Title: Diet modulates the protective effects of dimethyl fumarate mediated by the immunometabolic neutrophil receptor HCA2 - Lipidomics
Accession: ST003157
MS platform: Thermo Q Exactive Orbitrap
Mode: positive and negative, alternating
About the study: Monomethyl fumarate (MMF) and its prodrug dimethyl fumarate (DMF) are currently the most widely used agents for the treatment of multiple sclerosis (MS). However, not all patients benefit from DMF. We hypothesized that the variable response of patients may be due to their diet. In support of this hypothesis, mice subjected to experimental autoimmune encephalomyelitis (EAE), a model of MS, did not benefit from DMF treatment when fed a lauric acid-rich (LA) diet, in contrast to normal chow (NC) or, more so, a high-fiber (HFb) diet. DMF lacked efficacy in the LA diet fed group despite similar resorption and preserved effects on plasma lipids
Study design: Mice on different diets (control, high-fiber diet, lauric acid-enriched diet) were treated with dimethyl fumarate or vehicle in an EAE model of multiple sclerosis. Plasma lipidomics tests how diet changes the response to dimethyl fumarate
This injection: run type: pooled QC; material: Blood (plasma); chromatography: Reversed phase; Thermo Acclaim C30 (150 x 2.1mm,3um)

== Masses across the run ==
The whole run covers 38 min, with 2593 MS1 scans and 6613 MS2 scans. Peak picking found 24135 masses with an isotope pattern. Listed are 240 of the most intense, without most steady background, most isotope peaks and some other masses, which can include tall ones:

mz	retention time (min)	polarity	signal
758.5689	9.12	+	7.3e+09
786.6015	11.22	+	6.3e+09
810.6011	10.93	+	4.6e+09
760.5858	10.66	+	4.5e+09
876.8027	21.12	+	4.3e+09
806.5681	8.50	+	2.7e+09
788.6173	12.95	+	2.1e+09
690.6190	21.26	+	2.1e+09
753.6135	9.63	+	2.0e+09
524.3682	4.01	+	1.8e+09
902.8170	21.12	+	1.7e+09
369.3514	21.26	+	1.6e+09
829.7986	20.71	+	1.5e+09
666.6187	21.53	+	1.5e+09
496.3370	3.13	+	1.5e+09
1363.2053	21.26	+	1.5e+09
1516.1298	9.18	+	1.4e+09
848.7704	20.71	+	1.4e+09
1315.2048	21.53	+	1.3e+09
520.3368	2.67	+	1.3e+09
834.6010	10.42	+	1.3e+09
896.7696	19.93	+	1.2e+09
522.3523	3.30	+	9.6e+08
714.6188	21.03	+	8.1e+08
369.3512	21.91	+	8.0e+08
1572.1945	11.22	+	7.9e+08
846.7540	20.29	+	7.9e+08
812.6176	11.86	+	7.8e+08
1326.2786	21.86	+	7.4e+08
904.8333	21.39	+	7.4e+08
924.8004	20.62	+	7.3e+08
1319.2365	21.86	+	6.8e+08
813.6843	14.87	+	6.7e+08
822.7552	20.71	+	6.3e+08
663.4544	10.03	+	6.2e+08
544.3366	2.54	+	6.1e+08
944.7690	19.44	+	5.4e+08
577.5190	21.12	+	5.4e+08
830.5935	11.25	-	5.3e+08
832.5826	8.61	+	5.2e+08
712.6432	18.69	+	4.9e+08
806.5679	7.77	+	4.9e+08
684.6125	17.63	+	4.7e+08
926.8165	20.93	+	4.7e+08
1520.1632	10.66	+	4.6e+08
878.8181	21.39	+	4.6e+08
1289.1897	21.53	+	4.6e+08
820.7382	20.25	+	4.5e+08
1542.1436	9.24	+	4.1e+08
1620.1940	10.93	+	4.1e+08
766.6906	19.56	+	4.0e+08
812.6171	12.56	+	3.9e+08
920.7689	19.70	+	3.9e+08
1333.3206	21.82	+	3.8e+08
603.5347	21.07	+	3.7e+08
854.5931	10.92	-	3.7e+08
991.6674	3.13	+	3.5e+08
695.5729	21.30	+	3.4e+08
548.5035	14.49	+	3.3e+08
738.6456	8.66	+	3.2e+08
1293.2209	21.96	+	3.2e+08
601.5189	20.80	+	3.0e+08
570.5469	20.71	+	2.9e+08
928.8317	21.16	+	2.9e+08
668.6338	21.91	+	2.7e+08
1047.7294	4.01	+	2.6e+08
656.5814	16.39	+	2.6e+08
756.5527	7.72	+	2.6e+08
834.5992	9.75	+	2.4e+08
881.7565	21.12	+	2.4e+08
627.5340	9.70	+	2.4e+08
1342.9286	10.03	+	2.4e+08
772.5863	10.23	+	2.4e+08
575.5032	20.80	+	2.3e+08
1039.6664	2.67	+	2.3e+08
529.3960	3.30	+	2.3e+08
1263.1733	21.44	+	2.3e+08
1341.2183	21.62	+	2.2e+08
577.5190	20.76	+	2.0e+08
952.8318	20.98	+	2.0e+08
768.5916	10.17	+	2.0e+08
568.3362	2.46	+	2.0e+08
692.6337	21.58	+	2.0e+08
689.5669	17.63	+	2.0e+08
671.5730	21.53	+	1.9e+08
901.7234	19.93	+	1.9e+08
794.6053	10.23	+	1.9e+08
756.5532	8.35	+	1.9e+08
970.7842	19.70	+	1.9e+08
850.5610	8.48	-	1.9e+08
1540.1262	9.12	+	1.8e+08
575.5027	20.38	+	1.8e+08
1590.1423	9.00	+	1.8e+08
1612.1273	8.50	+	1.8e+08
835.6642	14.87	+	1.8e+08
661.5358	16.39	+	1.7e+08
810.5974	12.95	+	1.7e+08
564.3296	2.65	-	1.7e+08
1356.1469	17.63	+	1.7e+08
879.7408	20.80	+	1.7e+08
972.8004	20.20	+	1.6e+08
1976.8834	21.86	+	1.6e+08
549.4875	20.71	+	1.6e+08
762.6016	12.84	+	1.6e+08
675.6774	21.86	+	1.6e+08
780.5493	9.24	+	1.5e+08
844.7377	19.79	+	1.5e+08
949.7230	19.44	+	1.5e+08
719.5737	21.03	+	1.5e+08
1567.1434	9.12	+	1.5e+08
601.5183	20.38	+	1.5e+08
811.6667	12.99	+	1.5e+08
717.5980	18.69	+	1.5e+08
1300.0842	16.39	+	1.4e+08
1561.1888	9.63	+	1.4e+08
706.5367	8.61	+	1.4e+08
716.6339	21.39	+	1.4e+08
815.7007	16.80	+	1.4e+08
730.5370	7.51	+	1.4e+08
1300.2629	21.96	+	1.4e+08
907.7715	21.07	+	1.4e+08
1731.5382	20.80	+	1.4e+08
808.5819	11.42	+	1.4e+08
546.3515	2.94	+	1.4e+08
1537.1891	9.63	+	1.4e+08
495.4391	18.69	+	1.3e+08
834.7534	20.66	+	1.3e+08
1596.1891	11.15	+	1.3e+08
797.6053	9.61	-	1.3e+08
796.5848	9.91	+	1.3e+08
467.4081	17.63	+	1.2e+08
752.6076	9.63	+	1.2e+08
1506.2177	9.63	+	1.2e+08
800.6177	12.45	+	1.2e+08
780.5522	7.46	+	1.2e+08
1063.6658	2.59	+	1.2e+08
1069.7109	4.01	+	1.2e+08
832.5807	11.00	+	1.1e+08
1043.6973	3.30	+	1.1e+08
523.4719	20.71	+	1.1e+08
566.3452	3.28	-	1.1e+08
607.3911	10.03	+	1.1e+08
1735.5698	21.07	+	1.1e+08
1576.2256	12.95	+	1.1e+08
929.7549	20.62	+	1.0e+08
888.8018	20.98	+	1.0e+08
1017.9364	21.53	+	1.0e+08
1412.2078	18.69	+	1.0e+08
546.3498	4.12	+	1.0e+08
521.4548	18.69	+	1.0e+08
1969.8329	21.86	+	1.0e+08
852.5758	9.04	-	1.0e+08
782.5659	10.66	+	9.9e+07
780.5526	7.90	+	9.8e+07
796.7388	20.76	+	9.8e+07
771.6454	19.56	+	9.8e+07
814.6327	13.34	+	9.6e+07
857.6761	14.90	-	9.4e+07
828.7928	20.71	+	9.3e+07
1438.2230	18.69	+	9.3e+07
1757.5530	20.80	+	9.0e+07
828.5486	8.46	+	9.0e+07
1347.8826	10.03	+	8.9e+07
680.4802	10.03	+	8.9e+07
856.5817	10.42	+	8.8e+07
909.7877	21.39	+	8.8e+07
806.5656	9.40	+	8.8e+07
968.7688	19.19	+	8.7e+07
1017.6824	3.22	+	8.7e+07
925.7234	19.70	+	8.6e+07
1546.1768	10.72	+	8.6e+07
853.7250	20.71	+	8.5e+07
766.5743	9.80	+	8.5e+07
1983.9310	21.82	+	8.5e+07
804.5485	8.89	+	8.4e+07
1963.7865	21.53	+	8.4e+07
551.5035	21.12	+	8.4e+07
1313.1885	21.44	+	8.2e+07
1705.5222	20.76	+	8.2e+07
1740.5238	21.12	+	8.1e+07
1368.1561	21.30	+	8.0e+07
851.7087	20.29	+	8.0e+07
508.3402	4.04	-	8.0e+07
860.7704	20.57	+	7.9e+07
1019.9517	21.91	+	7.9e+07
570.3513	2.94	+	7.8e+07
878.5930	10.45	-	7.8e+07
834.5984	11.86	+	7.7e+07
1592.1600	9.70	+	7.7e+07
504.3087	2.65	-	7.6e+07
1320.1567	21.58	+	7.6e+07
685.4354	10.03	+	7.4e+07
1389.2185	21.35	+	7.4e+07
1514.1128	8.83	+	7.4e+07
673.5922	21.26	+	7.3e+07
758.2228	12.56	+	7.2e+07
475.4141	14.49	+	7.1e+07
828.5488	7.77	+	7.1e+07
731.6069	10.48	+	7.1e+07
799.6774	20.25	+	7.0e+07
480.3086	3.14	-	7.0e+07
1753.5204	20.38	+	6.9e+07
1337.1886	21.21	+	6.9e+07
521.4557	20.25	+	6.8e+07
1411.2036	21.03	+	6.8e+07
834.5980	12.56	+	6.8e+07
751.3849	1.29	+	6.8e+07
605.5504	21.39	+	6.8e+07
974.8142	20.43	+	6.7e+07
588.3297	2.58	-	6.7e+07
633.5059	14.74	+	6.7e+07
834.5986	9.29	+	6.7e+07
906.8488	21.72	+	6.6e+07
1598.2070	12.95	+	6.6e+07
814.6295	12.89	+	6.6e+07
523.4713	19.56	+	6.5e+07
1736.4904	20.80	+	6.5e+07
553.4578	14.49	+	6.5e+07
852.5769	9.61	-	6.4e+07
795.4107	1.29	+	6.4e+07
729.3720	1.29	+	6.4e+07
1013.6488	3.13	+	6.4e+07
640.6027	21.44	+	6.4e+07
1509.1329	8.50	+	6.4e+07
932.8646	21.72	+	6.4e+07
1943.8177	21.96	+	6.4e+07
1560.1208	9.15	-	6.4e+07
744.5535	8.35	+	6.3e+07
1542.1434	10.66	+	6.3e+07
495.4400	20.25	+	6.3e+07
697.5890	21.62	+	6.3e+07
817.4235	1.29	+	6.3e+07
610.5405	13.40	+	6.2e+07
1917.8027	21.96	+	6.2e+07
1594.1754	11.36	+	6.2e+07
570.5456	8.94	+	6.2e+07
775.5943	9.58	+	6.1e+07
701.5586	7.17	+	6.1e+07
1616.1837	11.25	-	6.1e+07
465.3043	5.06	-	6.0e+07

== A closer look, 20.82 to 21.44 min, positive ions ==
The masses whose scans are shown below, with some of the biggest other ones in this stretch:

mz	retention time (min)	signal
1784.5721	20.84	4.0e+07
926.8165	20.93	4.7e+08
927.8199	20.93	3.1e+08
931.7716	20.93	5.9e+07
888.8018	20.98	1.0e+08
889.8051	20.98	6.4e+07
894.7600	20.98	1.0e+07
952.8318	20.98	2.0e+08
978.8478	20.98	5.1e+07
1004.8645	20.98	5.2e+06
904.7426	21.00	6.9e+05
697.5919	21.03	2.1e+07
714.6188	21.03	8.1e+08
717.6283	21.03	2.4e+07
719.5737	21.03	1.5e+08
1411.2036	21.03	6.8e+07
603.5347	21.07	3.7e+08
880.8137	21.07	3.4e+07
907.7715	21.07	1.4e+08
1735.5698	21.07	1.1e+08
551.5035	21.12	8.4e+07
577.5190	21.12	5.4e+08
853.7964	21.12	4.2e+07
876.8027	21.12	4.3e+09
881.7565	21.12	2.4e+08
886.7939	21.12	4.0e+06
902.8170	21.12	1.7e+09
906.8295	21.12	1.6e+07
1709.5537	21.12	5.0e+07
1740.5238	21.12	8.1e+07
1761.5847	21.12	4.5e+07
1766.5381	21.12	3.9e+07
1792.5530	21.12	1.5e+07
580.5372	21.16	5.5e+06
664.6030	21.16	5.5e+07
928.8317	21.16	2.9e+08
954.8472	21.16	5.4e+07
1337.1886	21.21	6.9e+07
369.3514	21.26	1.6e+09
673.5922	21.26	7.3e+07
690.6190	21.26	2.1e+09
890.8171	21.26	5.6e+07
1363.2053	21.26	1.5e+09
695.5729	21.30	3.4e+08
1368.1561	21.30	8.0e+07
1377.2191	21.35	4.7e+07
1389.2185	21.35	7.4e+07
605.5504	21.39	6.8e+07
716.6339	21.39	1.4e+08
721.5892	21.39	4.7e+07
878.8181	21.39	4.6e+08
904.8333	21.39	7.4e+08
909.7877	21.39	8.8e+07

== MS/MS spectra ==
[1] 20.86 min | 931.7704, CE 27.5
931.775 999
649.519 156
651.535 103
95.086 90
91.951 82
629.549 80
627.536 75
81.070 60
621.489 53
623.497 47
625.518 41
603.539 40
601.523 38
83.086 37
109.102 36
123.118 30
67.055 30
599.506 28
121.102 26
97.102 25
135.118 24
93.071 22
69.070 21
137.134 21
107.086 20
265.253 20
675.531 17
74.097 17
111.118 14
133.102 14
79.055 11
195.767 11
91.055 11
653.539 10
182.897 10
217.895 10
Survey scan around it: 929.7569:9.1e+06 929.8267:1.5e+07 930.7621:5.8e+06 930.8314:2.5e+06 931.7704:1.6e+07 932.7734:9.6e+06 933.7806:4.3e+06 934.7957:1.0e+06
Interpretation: Ion C59H104NaO6+, likely [M+Na]+ of C59H104O6; structure open. (p = 0.90).
Annotated peaks:
67.055 = C5H7+
69.070 = C5H9+
79.055 = C6H7+
81.070 = C6H9+
83.086 = C6H11+
91.055 = C7H7+
93.071 = C7H9+
95.086 = C7H11+
97.102 = C7H13+
107.086 = C8H11+
109.102 = C8H13+
111.118 = C8H15+
121.102 = C9H13+
123.118 = C9H15+
133.102 = C10H13+
135.118 = C10H15+
137.134 = C10H17+
675.531 = C43H72NaO4+
931.775 = C59H104NaO6+ (precursor)

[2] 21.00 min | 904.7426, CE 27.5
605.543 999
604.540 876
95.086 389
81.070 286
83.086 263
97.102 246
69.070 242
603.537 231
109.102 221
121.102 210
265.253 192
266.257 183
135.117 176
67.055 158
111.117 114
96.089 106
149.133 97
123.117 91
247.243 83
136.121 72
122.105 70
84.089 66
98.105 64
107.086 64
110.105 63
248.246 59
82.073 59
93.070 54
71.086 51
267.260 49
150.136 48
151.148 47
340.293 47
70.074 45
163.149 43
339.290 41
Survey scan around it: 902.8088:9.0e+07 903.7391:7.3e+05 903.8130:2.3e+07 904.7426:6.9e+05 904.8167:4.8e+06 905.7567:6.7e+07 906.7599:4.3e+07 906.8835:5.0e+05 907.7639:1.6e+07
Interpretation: Ion formula probably C57H100NaO6+. The selected precursor is its M+1 isotope peak. (p = 0.73) The spectrum may be mixed.

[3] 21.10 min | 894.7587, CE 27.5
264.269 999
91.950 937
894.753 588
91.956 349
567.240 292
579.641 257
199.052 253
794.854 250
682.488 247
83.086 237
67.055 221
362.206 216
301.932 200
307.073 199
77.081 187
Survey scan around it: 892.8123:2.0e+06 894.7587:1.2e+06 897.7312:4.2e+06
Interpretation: Ion formula probably C55H101NNaO6+. This ion alone may not settle the call.

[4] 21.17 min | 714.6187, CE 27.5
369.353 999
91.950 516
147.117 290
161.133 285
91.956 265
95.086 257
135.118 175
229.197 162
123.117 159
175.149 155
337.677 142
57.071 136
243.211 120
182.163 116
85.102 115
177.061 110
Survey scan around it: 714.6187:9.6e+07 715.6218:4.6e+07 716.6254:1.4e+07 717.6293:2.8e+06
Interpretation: [M+NH4]+ of CE 22:6, C49H76O2 (rule-based lipid annotation).
Annotated peaks:
57.071 = C4H9+
85.102 = C6H13+
95.086 = C7H11+
123.117 = C9H15+
135.118 = C10H15+
147.117 = C11H15+
161.133 = C12H17+
175.149 = C13H19+
229.197 = C17H25+
243.211 = C18H27+
369.353 = C27H45+

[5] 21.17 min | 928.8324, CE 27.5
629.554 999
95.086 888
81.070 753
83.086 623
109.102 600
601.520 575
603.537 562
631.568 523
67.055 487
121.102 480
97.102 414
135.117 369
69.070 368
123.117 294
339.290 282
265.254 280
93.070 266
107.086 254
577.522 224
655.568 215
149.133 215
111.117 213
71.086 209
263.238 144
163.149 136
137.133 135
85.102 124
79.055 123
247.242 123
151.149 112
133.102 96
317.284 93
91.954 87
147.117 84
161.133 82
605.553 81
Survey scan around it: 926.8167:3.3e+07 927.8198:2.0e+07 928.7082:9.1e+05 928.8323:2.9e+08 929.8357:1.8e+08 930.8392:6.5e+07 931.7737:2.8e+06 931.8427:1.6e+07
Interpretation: Ion formula probably C59H108NO6+.

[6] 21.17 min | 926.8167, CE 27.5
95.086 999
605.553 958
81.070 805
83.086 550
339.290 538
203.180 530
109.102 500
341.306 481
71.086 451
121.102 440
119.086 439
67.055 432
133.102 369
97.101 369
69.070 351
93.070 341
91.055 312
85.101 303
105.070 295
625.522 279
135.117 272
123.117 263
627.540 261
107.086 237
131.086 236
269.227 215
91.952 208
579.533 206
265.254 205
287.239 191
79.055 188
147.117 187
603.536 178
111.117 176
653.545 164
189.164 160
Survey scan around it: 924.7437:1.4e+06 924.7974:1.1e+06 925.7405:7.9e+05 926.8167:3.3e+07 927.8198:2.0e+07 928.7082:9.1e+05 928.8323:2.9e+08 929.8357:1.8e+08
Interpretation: This mass peaks at the same time as that of scan 1, and together they fit one molecule, C59H104O6, as [M+Na]+ there and [M+NH4]+ here. Level 3: TG 56:5 | C59H104O6 | [M+NH4]+. Only the total of carbons and double bonds is known.
Annotated peaks:
67.055 = C5H7+
69.070 = C5H9+
71.086 = C5H11+
79.055 = C6H7+
81.070 = C6H9+
83.086 = C6H11+
85.101 = C6H13+
91.055 = C7H7+
93.070 = C7H9+
95.086 = C7H11+
97.101 = C7H13+
105.070 = C8H9+
107.086 = C8H11+
109.102 = C8H13+
111.117 = C8H15+
119.086 = C9H11+
121.102 = C9H13+
123.117 = C9H15+
131.086 = C10H11+
133.102 = C10H13+
135.117 = C10H15+
147.117 = C11H15+
189.164 = C14H21+
203.180 = C15H23+
265.254 = C18H33O+
269.227 = C20H29+
287.239 = C20H31O+
339.290 = C21H39O3+
341.306 = C21H41O3+
579.533 = C37H71O4+
603.536 = C39H71O4+
605.553 = C39H73O4+
625.522 = C41H69O4+
627.540 = C41H71O4+

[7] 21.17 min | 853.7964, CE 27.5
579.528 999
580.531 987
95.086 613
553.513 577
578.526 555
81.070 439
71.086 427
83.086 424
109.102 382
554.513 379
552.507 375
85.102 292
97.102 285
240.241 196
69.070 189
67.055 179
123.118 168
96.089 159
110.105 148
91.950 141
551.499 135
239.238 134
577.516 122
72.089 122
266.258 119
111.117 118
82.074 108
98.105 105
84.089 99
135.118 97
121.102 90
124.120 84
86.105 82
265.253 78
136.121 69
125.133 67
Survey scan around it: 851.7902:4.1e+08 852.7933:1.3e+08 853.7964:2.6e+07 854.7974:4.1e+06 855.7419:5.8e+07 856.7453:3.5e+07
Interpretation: Ion formula probably C53H106NO6+. The selected precursor is its M+1 isotope peak. (p = 0.53)

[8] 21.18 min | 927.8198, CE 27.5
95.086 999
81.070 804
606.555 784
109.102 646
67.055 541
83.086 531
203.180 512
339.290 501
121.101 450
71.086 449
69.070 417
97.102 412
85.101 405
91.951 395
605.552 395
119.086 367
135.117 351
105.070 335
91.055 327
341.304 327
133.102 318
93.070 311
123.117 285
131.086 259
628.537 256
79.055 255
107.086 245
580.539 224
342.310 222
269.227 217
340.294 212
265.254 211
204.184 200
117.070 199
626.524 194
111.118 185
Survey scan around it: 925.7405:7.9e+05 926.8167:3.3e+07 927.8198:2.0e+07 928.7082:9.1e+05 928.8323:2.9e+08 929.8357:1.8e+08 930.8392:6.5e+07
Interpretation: Ion formula C59H108NO6+; adduct and structure open. (p = 0.98) Likely class: Glycerolipids. The selected precursor is its M+1 isotope peak.

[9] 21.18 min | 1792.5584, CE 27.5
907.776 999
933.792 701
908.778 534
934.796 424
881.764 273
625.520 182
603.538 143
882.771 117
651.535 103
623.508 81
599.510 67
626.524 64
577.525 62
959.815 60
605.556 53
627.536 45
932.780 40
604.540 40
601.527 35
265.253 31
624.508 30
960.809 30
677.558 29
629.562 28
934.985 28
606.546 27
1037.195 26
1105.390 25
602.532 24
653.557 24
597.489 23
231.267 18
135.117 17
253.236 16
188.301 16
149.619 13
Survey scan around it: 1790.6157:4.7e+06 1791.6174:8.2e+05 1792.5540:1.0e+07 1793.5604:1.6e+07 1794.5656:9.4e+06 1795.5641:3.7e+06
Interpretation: Ion formula C114H208NaO12+; adduct and structure open. This ion alone may not settle the call. Some main peaks are unassigned, so the spectrum may be mixed.

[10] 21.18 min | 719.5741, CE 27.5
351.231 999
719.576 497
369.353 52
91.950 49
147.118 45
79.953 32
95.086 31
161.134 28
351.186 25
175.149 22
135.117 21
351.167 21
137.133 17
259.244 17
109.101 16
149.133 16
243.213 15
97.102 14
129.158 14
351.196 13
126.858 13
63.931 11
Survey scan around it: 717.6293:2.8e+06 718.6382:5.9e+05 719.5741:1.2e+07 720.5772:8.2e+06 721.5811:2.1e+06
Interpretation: Comes out with scan 4, and together they fit one molecule, C49H76O2, as [M+NH4]+ there and [M+Na]+ here. Probably CE 22:6, C49H76O2, as [M+Na]+. (p = 0.76).
Annotated peaks:
147.118 = C11H15+
719.576 = C49H76NaO2+ (precursor)

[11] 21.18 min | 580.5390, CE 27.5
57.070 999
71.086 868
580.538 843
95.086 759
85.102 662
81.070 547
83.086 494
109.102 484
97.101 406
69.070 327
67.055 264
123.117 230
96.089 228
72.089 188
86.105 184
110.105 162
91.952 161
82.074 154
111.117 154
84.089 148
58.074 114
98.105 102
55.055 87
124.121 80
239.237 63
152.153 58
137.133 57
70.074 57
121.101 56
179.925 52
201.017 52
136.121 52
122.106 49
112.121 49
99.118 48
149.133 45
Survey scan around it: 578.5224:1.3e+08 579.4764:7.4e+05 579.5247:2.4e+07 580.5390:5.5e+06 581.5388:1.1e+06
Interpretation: Small ions: 137.133 C10H17+, 123.117 C9H15+, 121.101 C9H13+, 111.117 C8H15+, 109.102 C8H13+, 97.101 C7H13+, 95.086 C7H11+, 85.102 C6H13+, 83.086 C6H11+, 81.070 C6H9+, 71.086 C5H11+, 69.070 C5H9+, 67.055 C5H7+, 57.070 C4H9+, 55.055 C4H7+. No confident formula. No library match.

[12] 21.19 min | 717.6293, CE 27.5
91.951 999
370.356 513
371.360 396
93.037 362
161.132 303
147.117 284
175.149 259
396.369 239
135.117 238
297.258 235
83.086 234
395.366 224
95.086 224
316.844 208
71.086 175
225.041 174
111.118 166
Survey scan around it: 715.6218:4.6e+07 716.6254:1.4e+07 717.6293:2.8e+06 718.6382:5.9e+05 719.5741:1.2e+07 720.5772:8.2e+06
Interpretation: Small ions: 147.117 C11H15+, 111.118 C8H15+, 95.086 C7H11+, 83.086 C6H11+, 71.086 C5H11+. No confident formula. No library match.

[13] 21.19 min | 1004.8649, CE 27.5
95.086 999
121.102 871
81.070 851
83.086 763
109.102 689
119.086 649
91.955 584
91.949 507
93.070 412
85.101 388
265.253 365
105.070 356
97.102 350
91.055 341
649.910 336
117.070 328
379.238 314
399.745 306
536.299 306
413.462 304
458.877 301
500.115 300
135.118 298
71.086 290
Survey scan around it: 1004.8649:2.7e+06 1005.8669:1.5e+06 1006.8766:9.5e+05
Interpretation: Ion formula C65H114NO6+; adduct and structure open. (p = 0.98).
Annotated peaks:
71.086 = C5H11+
81.070 = C6H9+
83.086 = C6H11+
85.101 = C6H13+
91.055 = C7H7+
93.070 = C7H9+
95.086 = C7H11+
97.102 = C7H13+
105.070 = C8H9+
109.102 = C8H13+
117.070 = C9H9+
119.086 = C9H11+
121.102 = C9H13+
135.118 = C10H15+
265.253 = C18H33O+

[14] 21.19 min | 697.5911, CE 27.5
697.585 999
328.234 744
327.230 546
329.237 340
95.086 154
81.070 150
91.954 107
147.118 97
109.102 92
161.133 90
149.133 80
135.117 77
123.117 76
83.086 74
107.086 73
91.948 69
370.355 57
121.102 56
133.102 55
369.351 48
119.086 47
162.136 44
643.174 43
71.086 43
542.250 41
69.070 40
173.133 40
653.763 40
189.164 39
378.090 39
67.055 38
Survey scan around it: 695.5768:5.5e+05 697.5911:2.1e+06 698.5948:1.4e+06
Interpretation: Small ions: 173.133 C13H17+, 161.133 C12H17+, 149.133 C11H17+, 147.118 C11H15+, 135.117 C10H15+, 133.102 C10H13+, 123.117 C9H15+, 121.102 C9H13+, 119.086 C9H11+, 109.102 C8H13+, 107.086 C8H11+, 95.086 C7H11+, 83.086 C6H11+, 81.070 C6H9+, 71.086 C5H11+, 69.070 C5H9+, 67.055 C5H7+. No confident formula. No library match.

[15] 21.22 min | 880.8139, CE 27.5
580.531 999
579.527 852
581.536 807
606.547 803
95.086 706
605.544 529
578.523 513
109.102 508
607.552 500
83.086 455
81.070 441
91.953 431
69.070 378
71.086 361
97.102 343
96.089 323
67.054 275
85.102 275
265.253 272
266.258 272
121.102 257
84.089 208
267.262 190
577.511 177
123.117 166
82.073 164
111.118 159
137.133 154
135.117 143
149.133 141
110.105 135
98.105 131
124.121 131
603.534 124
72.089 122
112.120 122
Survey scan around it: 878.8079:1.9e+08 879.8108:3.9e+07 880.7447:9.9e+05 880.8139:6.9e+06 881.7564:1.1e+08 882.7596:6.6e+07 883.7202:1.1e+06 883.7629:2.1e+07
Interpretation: Small ions: 149.133 C11H17+, 137.133 C10H17+, 135.117 C10H15+, 123.117 C9H15+, 121.102 C9H13+, 111.118 C8H15+, 109.102 C8H13+, 97.102 C7H13+, 95.086 C7H11+, 85.102 C6H13+, 83.086 C6H11+, 81.070 C6H9+, 71.086 C5H11+, 69.070 C5H9+, 67.054 C5H7+. No confident formula. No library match.

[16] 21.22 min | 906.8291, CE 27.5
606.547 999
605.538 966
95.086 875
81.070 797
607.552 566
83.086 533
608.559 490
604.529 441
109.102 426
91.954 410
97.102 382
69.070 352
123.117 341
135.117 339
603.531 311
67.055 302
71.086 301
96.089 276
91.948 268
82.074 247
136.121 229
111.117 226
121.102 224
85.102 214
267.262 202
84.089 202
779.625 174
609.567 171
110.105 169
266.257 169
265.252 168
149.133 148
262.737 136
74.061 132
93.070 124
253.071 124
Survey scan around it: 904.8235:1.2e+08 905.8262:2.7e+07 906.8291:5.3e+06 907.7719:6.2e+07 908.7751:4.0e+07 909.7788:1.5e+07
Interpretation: Small ions: 149.133 C11H17+, 135.117 C10H15+, 123.117 C9H15+, 121.102 C9H13+, 111.117 C8H15+, 109.102 C8H13+, 97.102 C7H13+, 95.086 C7H11+, 93.070 C7H9+, 85.102 C6H13+, 83.086 C6H11+, 81.070 C6H9+, 74.061 C3H8NO+, 71.086 C5H11+, 69.070 C5H9+, 67.055 C5H7+. No confident formula. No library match.

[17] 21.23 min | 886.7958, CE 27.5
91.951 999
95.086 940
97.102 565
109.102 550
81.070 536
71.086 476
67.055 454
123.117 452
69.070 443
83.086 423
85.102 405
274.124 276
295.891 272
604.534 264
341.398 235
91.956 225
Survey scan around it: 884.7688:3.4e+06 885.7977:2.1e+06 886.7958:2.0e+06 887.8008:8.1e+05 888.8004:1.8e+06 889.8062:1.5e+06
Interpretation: Ion formula C57H105O6+; adduct and structure open. The selected precursor is its M+1 isotope peak. (p = 0.90)

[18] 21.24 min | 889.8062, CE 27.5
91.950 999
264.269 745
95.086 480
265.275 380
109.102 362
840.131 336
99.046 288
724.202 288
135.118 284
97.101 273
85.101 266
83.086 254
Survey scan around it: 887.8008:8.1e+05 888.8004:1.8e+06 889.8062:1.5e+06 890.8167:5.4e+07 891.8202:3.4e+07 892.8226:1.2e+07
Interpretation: Ion formula C56H106NO6+; adduct and structure open. The selected precursor is its M+1 isotope peak. (p = 0.91)

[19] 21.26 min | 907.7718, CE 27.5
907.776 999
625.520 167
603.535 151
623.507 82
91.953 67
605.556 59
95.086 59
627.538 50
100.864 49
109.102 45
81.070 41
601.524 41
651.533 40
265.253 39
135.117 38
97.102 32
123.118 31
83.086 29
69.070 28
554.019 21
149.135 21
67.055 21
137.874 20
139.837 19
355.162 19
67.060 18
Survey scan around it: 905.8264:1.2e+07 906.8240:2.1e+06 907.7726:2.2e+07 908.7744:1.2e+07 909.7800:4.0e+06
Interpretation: Ion C57H104NaO6+, likely [M+Na]+ of C57H104O6; structure open. (p = 0.74).
Annotated peaks:
67.055 = C5H7+
69.070 = C5H9+
81.070 = C6H9+
83.086 = C6H11+
95.086 = C7H11+
97.102 = C7H13+
109.102 = C8H13+
123.118 = C9H15+
135.117 = C10H15+
605.556 = C39H73O4+
623.507 = C39H68NaO4+
651.533 = C41H72NaO4+
907.776 = C57H104NaO6+ (precursor)

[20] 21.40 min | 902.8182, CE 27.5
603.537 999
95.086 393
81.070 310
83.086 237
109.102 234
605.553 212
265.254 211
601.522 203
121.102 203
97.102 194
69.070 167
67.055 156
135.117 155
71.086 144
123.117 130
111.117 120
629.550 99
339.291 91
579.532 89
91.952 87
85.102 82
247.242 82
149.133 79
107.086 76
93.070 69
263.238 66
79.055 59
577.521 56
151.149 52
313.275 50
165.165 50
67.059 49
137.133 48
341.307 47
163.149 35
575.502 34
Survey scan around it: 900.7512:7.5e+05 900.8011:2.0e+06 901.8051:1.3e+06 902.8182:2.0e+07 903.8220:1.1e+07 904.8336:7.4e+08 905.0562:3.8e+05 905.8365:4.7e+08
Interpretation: Appears at about the same time as scan 19, and together they fit one molecule, C57H104O6, as [M+Na]+ there and [M+NH4]+ here. Level 3: TG 54:3 | C57H104O6 | [M+NH4]+.
Annotated peaks:
67.055 = C5H7+
69.070 = C5H9+
71.086 = C5H11+
79.055 = C6H7+
81.070 = C6H9+
83.086 = C6H11+
85.102 = C6H13+
93.070 = C7H9+
95.086 = C7H11+
97.102 = C7H13+
107.086 = C8H11+
109.102 = C8H13+
111.117 = C8H15+
121.102 = C9H13+
123.117 = C9H15+
135.117 = C10H15+
137.133 = C10H17+
149.133 = C11H17+
151.149 = C11H19+
165.165 = C12H21+
247.242 = C18H31+
263.238 = C18H31O+
265.254 = C18H33O+
313.275 = C19H37O3+
339.291 = C21H39O3+
341.307 = C21H41O3+
577.521 = C37H69O4+
601.522 = C39H69O4+
603.537 = C39H71O4+
605.553 = C39H73O4+
629.550 = C41H73O4+

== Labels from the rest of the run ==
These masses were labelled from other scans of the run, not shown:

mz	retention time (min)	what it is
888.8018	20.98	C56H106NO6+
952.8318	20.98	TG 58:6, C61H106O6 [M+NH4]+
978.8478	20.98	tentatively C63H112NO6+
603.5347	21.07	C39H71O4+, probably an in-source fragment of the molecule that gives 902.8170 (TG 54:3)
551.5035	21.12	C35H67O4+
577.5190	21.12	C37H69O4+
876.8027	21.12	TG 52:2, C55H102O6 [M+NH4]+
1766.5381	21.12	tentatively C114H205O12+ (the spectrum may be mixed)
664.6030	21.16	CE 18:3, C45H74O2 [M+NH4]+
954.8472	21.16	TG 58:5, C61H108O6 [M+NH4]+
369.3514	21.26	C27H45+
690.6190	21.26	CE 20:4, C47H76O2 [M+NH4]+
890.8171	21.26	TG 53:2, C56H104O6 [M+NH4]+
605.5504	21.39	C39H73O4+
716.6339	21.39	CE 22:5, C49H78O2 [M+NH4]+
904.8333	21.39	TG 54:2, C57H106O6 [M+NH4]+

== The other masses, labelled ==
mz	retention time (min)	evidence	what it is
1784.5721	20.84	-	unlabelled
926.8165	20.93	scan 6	TG 56:5, C59H104O6 [M+NH4]+
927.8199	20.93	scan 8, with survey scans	probably an isotope peak of 926.8165
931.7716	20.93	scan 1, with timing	probably [M+Na]+ of the molecule that gives 926.8165 (TG 56:5)
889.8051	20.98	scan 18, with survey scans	probably an isotope peak of 888.8018
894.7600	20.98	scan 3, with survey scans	probably an isotope peak of 893.7578, and not the ion that its scan alone suggests
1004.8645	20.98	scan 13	C65H114NO6+
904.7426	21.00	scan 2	perhaps an isotope peak of C57H100NaO6+
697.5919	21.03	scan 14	unlabelled
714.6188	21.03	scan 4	CE 22:6, C49H76O2 [M+NH4]+
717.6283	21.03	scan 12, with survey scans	probably an isotope peak of 714.6188
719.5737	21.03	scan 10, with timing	probably [M+Na]+ of the molecule that gives 714.6188 (CE 22:6)
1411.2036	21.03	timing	probably [2M+NH4]+ of the molecule that gives 714.6188 (CE 22:6)
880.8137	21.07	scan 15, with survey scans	probably an isotope peak of 876.8027
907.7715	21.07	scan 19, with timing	probably [M+Na]+ of the molecule that gives 902.8170 (TG 54:3)
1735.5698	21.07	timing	probably [2M+NH4]+ of the molecule that gives 876.8027 (TG 52:2)
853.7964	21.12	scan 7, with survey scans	probably an isotope peak of 850.7869
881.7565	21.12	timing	probably [M+Na]+ of the molecule that gives 876.8027 (TG 52:2)
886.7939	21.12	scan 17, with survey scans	probably an isotope peak of 885.7923
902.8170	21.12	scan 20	TG 54:3, C57H104O6 [M+NH4]+
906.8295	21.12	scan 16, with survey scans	probably an isotope peak of 902.8170
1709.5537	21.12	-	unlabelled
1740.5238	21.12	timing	probably [2M+Na]+ of the molecule that gives 876.8027 (TG 52:2)
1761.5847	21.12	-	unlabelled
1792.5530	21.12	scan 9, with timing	probably [2M+Na]+ of the molecule that gives 902.8170 (TG 54:3)
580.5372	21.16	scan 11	unlabelled
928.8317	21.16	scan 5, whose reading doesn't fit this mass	unlabelled
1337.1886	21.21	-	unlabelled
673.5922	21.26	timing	probably [M+H]+ of the molecule that gives 690.6190 (CE 20:4)
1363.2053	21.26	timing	probably [2M+NH4]+ of the molecule that gives 690.6190 (CE 20:4)
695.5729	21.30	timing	probably [M+Na]+ of the molecule that gives 690.6190 (CE 20:4)
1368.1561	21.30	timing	probably [2M+Na]+ of the molecule that gives 690.6190 (CE 20:4)
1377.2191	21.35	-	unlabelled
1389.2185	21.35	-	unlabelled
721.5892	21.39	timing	probably [M+Na]+ of the molecule that gives 716.6339 (CE 22:5)
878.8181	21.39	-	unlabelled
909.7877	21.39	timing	probably [M+Na]+ of the molecule that gives 904.8333 (TG 54:2)

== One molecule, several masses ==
- At 20.93 min, 2 masses probably come from one molecule, TG 56:5 (C59H104O6): 926.8165 [M+NH4]+ and 931.7716 [M+Na]+.
- At 21.03 min, 3 masses probably come from one molecule, CE 22:6 (C49H76O2): 714.6188 [M+NH4]+, 719.5737 [M+Na]+ and 1411.2036 [2M+NH4]+.
- At 21.12 min, 4 masses probably come from one molecule, TG 54:3 (C57H104O6): 902.8170 [M+NH4]+, 907.7715 [M+Na]+, 1792.5530 [2M+Na]+ and 603.5347 fragment.
- At 21.12 min, 4 masses probably come from one molecule, TG 52:2 (C55H102O6): 876.8027 [M+NH4]+, 881.7565 [M+Na]+, 1740.5238 [2M+Na]+ and 1735.5698 [2M+NH4]+.
- At 21.26 min, 5 masses probably come from one molecule, CE 20:4 (C47H76O2): 690.6190 [M+NH4]+, 673.5922 [M+H]+, 695.5729 [M+Na]+, 1368.1561 [2M+Na]+ and 1363.2053 [2M+NH4]+.
- At 21.39 min, 2 masses probably come from one molecule, TG 54:2 (C57H106O6): 904.8333 [M+NH4]+ and 909.7877 [M+Na]+.
- At 21.39 min, 2 masses probably come from one molecule, CE 22:5 (C49H78O2): 716.6339 [M+NH4]+ and 721.5892 [M+Na]+.